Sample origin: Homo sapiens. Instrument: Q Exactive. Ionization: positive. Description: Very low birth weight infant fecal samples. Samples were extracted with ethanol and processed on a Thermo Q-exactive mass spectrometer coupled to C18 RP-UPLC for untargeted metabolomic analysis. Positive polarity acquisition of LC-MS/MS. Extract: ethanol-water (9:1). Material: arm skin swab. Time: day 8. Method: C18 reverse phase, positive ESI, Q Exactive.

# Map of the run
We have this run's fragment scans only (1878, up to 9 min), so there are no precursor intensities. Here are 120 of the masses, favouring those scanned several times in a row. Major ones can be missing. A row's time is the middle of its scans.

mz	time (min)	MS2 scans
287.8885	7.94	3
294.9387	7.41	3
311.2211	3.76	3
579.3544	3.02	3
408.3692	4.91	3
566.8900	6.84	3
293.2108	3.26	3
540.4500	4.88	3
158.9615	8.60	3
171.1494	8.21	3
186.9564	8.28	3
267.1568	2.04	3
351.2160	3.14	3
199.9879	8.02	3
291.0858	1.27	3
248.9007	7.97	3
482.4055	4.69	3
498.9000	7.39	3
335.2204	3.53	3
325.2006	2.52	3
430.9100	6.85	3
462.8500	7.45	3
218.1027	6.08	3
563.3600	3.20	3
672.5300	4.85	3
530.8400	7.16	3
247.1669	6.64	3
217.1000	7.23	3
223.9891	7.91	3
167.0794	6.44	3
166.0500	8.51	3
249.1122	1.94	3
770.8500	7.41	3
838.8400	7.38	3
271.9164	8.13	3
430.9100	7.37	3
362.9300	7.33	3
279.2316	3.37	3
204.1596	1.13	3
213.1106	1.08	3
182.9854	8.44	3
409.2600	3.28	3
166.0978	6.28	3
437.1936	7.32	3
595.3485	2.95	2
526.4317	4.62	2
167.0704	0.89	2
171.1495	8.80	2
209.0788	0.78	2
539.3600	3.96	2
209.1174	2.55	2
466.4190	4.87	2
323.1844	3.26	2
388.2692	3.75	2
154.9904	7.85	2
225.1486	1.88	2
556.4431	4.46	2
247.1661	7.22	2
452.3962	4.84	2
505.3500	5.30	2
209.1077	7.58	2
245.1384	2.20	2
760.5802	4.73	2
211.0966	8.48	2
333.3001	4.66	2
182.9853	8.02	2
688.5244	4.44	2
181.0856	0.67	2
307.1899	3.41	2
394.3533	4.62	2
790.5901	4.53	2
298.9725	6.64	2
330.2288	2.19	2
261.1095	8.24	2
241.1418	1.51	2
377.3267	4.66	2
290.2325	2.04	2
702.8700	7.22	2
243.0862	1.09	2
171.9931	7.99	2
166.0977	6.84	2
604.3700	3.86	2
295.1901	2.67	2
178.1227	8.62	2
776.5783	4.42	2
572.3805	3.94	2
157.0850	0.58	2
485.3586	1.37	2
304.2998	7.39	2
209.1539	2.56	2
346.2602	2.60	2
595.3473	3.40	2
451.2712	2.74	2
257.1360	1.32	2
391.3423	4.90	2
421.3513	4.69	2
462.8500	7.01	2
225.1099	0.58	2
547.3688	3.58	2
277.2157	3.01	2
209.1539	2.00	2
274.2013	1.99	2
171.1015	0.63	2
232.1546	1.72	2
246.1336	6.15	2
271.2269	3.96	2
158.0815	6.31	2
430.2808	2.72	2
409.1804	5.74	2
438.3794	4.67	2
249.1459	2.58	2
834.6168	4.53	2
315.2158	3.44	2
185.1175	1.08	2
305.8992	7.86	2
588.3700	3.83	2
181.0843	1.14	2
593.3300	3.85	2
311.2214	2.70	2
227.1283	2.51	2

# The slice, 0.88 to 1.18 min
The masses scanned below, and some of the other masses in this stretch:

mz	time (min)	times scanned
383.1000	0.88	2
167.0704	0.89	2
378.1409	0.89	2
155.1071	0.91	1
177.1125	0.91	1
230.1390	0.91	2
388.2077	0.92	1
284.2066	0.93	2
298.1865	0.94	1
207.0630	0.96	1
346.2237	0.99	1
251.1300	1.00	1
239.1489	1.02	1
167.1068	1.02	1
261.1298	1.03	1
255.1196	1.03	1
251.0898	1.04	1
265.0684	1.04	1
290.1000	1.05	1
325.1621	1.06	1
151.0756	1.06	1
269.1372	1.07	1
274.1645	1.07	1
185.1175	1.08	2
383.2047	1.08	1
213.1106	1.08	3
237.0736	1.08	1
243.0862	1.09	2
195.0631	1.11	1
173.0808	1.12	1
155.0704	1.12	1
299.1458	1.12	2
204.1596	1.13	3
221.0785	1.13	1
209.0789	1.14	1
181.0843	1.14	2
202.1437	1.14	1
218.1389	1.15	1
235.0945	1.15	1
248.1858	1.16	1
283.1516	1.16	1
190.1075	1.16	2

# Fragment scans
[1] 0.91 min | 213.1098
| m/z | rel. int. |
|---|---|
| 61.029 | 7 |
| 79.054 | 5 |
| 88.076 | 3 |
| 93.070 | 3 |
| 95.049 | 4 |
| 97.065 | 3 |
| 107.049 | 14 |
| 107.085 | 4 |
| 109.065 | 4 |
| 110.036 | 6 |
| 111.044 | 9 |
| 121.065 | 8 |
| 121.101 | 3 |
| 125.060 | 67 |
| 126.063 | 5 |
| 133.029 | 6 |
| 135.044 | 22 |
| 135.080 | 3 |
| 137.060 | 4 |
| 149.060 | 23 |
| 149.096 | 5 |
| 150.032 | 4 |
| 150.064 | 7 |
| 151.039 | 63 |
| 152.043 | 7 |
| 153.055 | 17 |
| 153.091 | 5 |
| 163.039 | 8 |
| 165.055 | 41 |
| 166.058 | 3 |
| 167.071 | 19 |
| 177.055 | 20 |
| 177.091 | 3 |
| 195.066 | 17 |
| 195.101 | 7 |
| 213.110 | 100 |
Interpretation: Best ion formula, uncertain: C9H18NaO4+. The call may need more than this one scan. Some main peaks are unassigned, so the spectrum may be mixed.

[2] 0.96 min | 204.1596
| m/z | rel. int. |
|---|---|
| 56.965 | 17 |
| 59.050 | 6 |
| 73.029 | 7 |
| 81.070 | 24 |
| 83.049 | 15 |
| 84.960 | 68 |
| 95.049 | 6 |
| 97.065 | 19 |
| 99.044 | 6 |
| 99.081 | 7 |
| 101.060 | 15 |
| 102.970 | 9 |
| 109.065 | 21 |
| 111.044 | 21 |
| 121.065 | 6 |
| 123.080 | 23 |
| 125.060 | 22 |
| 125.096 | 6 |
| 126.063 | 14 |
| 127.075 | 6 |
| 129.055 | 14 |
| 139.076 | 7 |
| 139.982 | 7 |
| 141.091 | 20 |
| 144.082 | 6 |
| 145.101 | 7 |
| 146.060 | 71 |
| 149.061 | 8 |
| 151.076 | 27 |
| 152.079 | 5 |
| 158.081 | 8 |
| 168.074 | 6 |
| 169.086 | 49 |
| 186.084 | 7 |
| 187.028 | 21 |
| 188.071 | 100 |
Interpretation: Ion C10H22NO3+, likely [M+NH4]+ of C10H18O3; structure open. Some main peaks are unassigned, so the spectrum may be mixed.

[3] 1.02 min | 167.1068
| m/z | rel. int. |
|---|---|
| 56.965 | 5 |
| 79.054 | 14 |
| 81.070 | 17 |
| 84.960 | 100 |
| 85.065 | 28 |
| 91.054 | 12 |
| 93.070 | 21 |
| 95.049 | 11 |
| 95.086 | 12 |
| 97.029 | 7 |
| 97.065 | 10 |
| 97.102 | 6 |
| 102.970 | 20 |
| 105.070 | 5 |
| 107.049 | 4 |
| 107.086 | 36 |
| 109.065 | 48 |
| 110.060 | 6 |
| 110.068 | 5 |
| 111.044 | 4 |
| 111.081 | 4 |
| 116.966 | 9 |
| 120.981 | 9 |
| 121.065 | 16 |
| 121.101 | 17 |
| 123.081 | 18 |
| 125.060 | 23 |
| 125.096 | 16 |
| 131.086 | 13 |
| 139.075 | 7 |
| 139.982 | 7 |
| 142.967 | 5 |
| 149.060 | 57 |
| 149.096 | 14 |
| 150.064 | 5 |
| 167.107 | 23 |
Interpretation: Ion C10H15O2+, likely [M+H]+ of C10H14O2; structure open.
Peak assignments:
167.107 precursor
149.096 C10H13O+
139.075 C8H11O2+
131.086 C10H11+
125.096 C8H13O+
125.060 C7H9O2+
121.101 C9H13+
121.065 C8H9O+
111.081 C7H11O+
111.044 C6H7O2+
109.065 C7H9O+
107.086 C8H11+
107.049 C7H7O+
105.070 C8H9+
97.102 C7H13+
97.065 C6H9O+
97.029 C5H5O2+
95.086 C7H11+
95.049 C6H7O+
93.070 C7H9+
91.054 C7H7+
85.065 C5H9O+
81.070 C6H9+
79.054 C6H7+

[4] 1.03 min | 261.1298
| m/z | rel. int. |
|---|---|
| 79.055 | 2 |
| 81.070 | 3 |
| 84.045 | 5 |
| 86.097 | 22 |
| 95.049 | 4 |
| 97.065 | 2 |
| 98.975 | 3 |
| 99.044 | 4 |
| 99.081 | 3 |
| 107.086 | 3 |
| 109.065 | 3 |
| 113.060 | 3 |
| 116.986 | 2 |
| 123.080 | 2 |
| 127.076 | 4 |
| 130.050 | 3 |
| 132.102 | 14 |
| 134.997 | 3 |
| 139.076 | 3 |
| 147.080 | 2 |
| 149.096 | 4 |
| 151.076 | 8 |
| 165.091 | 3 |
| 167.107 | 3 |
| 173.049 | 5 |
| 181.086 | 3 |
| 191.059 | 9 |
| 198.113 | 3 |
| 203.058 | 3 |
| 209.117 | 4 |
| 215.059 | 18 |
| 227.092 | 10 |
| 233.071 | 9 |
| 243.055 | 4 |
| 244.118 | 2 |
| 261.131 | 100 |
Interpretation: Fragments with one fitting formula: 107.086 C8H11+, 97.065 C6H9O+, 81.070 C6H9+, 79.055 C6H7+.

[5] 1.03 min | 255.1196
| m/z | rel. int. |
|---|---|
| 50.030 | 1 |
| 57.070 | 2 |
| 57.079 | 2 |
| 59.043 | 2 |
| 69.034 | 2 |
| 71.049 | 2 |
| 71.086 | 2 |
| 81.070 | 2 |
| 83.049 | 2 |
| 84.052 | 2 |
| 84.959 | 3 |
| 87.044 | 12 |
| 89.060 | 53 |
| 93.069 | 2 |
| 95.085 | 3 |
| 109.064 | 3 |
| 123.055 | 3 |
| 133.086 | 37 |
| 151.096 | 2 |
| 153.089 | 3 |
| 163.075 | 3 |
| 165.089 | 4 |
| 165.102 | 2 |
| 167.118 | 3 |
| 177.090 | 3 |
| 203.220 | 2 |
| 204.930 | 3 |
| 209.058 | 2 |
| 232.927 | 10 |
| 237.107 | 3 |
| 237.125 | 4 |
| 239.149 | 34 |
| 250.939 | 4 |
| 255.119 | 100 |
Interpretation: Best ion formula, uncertain: C11H20NaO5+. A better scan would help confirm this.
Peak assignments:
255.119 precursor
165.089 C8H14NaO2+
163.075 C10H11O2+
153.089 C7H14NaO2+
151.096 C6H15O4+
133.086 C6H13O3+
109.064 C7H9O+
95.085 C7H11+
93.069 C7H9+
89.060 C4H9O2+
87.044 C4H7O2+
83.049 C5H7O+
81.070 C6H9+
71.086 C5H11+

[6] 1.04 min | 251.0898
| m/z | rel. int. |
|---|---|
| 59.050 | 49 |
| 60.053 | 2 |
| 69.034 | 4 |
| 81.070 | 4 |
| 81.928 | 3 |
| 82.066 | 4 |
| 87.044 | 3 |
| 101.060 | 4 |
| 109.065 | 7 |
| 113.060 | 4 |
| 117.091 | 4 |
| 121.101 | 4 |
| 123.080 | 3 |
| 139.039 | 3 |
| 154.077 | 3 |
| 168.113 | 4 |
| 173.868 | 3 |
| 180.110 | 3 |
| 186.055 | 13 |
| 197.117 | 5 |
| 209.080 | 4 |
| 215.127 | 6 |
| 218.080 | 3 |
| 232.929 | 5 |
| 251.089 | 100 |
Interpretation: Best ion formula, uncertain: C11H16NaO5+. A better scan would help confirm this.
Peak assignments:
251.089 precursor
209.080 C11H13O4+
139.039 C7H7O3+
121.101 C9H13+
117.091 C6H13O2+
113.060 C6H9O2+
109.065 C7H9O+
101.060 C5H9O2+
87.044 C4H7O2+
81.070 C6H9+
69.034 C4H5O+
59.050 C3H7O+

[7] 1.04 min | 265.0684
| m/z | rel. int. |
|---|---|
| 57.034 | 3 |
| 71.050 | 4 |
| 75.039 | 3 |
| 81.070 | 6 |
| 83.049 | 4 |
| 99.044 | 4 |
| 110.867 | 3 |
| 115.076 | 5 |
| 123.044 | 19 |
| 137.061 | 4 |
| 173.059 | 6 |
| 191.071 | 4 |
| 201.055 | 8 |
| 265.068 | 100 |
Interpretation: Best ion formula, uncertain: C11H14NaO6+. Another ion of the same compound would help confirm this.
Peak assignments:
265.068 precursor
191.071 C11H11O3+
173.059 C11H9O2+
137.061 C8H9O2+
123.044 C7H7O2+
115.076 C6H11O2+
99.044 C5H7O2+
83.049 C5H7O+
81.070 C6H9+
71.050 C4H7O+
57.034 C3H5O+

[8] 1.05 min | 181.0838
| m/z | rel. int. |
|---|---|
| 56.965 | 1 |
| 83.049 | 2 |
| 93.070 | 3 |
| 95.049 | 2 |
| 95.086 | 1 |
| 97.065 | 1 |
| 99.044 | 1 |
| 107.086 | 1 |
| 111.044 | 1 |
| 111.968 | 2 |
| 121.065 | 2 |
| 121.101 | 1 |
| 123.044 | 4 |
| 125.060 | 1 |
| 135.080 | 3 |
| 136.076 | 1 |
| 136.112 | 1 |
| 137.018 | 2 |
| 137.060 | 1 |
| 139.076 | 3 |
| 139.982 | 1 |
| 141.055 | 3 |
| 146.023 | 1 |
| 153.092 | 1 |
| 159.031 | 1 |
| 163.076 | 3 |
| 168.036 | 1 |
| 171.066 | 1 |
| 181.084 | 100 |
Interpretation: Best ion formula, uncertain: C8H14NaO3+.

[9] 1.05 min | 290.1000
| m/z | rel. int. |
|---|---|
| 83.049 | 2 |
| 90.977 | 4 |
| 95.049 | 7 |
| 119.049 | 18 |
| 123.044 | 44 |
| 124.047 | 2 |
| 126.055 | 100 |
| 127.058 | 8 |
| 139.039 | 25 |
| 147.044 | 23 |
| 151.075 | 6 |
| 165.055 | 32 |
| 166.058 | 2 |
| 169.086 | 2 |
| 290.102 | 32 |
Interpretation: Ion C15H16NO5+, likely [M+H]+ of C15H15NO5; structure open.
Peak assignments:
290.102 precursor
165.055 C9H9O3+
151.075 C9H11O2+
147.044 C9H7O2+
139.039 C7H7O3+
126.055 C6H8NO2+
123.044 C7H7O2+
119.049 C8H7O+
95.049 C6H7O+

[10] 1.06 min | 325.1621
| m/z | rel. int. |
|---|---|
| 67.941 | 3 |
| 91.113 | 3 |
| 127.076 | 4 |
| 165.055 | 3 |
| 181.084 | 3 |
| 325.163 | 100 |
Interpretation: Best ion formula, uncertain: C15H26NaO6+.
Possible structures for C15H26O6 [M+Na]+ (probability):
CCCCC(OC(C)=O)C1OC(C)(C)OCC1OC(C)=O (0.10)
other (0.90)
Peak assignments:
325.163 precursor
181.084 C8H14NaO3+
165.055 C9H9O3+
127.076 C7H11O2+

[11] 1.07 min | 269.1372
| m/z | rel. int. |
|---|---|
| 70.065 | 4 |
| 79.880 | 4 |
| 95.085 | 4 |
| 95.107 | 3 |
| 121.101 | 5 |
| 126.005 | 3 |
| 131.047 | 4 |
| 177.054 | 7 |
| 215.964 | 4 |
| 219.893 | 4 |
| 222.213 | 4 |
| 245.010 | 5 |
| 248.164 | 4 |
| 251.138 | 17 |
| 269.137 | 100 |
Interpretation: Fragments with one fitting formula: 121.101 C9H13+, 95.085 C7H11+, 70.065 C4H8N+. Often a marker: 70.065 (proline immonium); isomers are possible.

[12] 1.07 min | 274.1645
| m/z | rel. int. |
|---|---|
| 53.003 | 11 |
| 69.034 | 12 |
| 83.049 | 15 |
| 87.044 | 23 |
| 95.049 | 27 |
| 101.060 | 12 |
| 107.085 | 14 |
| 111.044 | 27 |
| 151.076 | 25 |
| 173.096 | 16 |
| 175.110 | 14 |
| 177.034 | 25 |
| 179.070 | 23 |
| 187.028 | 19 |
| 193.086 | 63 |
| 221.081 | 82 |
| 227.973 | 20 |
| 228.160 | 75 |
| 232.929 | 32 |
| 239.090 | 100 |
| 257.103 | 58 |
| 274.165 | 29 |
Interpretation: Precursor loses CH2O2 to 228.160. Fragments with one fitting formula: 101.060 C5H9O2+, 87.044 C4H7O2+, 69.034 C4H5O+.

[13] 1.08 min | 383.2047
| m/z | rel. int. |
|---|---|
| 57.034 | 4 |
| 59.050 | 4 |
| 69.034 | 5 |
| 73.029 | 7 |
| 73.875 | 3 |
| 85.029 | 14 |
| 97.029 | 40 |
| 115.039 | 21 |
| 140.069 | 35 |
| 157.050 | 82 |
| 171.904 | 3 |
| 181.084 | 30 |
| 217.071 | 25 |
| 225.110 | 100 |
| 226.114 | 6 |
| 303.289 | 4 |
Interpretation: Ranked ion formulas (unconfirmed): C18H32NaO7+, score 0.28. Fragments with one fitting formula: 115.039 C5H7O3+, 85.029 C4H5O2+, 73.029 C3H5O2+, 69.034 C4H5O+.

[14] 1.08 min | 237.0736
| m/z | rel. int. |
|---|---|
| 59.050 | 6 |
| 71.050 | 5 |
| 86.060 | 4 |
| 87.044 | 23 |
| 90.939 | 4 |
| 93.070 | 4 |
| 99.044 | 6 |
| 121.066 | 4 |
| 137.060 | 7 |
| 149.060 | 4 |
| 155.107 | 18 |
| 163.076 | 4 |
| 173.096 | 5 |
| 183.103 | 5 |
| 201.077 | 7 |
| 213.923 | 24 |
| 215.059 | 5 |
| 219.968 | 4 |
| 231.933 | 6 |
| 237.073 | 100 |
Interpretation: Best ion formula, uncertain: C10H14NaO5+. A better scan would help confirm this.

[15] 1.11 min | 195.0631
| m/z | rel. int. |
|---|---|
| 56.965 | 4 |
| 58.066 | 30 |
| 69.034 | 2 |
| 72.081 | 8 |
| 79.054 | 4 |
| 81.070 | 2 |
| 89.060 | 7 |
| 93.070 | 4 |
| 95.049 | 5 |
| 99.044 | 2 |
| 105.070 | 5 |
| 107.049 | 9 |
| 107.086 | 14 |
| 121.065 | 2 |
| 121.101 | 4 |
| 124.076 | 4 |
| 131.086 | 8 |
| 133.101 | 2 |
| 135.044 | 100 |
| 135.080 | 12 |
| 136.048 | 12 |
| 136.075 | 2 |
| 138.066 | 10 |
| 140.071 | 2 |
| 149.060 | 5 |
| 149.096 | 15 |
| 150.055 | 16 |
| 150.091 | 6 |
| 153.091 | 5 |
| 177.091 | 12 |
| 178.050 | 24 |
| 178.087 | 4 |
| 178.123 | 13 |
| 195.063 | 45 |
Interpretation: Best ion formula, uncertain: C8H12NaO4+. A better scan would help confirm this.

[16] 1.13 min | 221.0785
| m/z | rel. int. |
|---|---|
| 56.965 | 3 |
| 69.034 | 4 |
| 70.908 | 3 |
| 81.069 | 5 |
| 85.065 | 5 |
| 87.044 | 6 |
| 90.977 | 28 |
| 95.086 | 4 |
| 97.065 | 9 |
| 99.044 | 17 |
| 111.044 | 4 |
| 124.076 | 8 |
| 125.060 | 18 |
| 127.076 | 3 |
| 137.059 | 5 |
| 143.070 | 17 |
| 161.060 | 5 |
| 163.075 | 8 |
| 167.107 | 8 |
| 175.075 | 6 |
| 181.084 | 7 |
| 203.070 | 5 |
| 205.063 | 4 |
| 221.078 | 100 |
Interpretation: Ion C10H14NaO4+, likely [M+Na]+ of C10H14O4; structure open. A better scan would help confirm this.
Possible structures for C10H14O4 [M+Na]+ (probability):
Guaifenesin, COc1ccccc1OCC(O)CO (0.14)
other (0.86)
Peak assignments:
221.078 precursor
163.075 C10H11O2+
161.060 C10H9O2+
143.070 C7H11O3+
137.059 C8H9O2+
127.076 C7H11O2+
125.060 C7H9O2+
111.044 C6H7O2+
99.044 C5H7O2+
97.065 C6H9O+
95.086 C7H11+
87.044 C4H7O2+
85.065 C5H9O+
81.069 C6H9+
69.034 C4H5O+

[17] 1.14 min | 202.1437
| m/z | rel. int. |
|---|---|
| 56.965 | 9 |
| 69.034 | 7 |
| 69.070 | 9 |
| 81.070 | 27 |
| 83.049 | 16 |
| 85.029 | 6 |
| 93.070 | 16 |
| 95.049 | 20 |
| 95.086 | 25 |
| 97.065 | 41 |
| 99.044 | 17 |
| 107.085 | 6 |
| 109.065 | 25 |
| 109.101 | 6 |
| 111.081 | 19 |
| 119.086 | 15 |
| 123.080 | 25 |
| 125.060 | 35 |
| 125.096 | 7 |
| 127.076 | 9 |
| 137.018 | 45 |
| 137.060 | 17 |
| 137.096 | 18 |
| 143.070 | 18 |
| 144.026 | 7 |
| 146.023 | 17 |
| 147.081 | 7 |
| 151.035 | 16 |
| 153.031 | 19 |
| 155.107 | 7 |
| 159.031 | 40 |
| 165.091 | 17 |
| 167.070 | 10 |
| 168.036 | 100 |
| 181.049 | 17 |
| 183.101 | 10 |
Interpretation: Ion C10H20NO3+, likely [M+NH4]+ of C10H16O3; structure open.
Peak assignments:
155.107 C9H15O2+
143.070 C7H11O3+
137.096 C9H13O+
127.076 C7H11O2+
125.096 C8H13O+
125.060 C7H9O2+
119.086 C9H11+
111.081 C7H11O+
109.101 C8H13+
109.065 C7H9O+
107.085 C8H11+
99.044 C5H7O2+
97.065 C6H9O+
95.086 C7H11+
95.049 C6H7O+
93.070 C7H9+
85.029 C4H5O2+
83.049 C5H7O+
81.070 C6H9+
69.070 C5H9+
69.034 C4H5O+

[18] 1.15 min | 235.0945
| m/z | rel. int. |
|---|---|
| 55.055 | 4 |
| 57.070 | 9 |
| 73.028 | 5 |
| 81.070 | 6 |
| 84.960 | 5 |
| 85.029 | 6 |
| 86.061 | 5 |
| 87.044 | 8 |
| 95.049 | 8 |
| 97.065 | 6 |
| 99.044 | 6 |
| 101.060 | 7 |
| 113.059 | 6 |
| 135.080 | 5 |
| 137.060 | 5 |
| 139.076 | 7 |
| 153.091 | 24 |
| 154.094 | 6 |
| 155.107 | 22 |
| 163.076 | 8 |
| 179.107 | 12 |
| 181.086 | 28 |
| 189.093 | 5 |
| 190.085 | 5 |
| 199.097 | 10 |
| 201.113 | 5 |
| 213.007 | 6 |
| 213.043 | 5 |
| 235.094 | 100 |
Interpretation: Best ion formula, uncertain: C11H16NaO4+.
Possible structures for C11H16O4 [M+Na]+ (probability):
3-(2-ethoxyphenoxy)propane-1,2-diol, CCOc1ccccc1OCC(O)CO (0.18)
other (0.82)
Peak assignments:
235.094 precursor
199.097 C10H15O4+
181.086 C10H13O3+
163.076 C10H11O2+
155.107 C9H15O2+
153.091 C9H13O2+
139.076 C8H11O2+
137.060 C8H9O2+
135.080 C9H11O+
113.059 C6H9O2+
101.060 C5H9O2+
99.044 C5H7O2+
97.065 C6H9O+
95.049 C6H7O+
87.044 C4H7O2+
85.029 C4H5O2+
81.070 C6H9+
73.028 C3H5O2+
57.070 C4H9+
55.055 C4H7+

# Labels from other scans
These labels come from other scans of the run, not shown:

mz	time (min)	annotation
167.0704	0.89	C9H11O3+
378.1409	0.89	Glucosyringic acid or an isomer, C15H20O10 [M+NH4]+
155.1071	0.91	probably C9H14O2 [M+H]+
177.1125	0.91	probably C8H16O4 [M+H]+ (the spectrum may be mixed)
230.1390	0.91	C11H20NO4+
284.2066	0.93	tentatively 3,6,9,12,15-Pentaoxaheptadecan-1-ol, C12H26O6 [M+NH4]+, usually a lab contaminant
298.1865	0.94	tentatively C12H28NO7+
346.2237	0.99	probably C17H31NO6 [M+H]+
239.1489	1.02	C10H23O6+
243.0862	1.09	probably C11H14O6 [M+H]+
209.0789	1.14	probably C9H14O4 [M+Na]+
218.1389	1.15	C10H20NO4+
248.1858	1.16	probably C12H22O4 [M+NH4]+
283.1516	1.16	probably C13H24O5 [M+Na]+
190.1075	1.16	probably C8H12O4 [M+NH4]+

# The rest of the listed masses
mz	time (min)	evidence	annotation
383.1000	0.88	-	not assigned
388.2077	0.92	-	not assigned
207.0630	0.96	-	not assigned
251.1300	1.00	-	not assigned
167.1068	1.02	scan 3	probably C10H14O2 [M+H]+
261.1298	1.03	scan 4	not assigned
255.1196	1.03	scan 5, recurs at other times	tentatively C11H20NaO5+ (perhaps background, or a peak's tail)
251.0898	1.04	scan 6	tentatively C11H16NaO5+
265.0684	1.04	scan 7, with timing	probably [M+Na]+ of the molecule that gives 243.0862 (C11H14O6)
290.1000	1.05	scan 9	probably C15H15NO5 [M+H]+
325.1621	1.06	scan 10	tentatively C15H26NaO6+
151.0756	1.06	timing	probably [M+H-2H2O]+ of the molecule that gives 209.0789 (C9H14O4)
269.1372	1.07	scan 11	not assigned
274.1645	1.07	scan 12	not assigned
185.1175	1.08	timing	probably [M+H]+ of the molecule that gives 202.1437 (C10H16O3)
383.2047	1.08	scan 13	not assigned
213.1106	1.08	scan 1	tentatively C9H18NaO4+ (the spectrum may be mixed)
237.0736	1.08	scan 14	tentatively C10H14NaO5+
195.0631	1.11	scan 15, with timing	probably [M+Na]+ of the molecule that gives 190.1075 (C8H12O4)
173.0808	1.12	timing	probably [M+H]+ of the molecule that gives 190.1075 (C8H12O4)
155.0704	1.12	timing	probably [M+H-H2O]+ of the molecule that gives 190.1075 (C8H12O4)
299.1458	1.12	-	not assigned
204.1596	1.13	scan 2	probably C10H18O3 [M+NH4]+ (the spectrum may be mixed)
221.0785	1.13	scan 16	probably C10H14O4 [M+Na]+
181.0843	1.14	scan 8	tentatively C8H14NaO3+
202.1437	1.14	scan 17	probably C10H16O3 [M+NH4]+
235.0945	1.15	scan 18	tentatively C11H16NaO4+

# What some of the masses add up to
- At 1.09 min, 2 masses probably come from one molecule, C11H14O6: 243.0862 [M+H]+ and 265.0684 [M+Na]+.
- At 1.14 min, 2 masses probably come from one molecule, C9H14O4: 209.0789 [M+Na]+ and 151.0756 [M+H-2H2O]+.
- At 1.14 min, 2 masses probably come from one molecule, C10H16O3: 202.1437 [M+NH4]+ and 185.1175 [M+H]+.
- At 1.16 min, 4 masses probably come from one molecule, C8H12O4: 190.1075 [M+NH4]+, 173.0808 [M+H]+, 195.0631 [M+Na]+ and 155.0704 [M+H-H2O]+.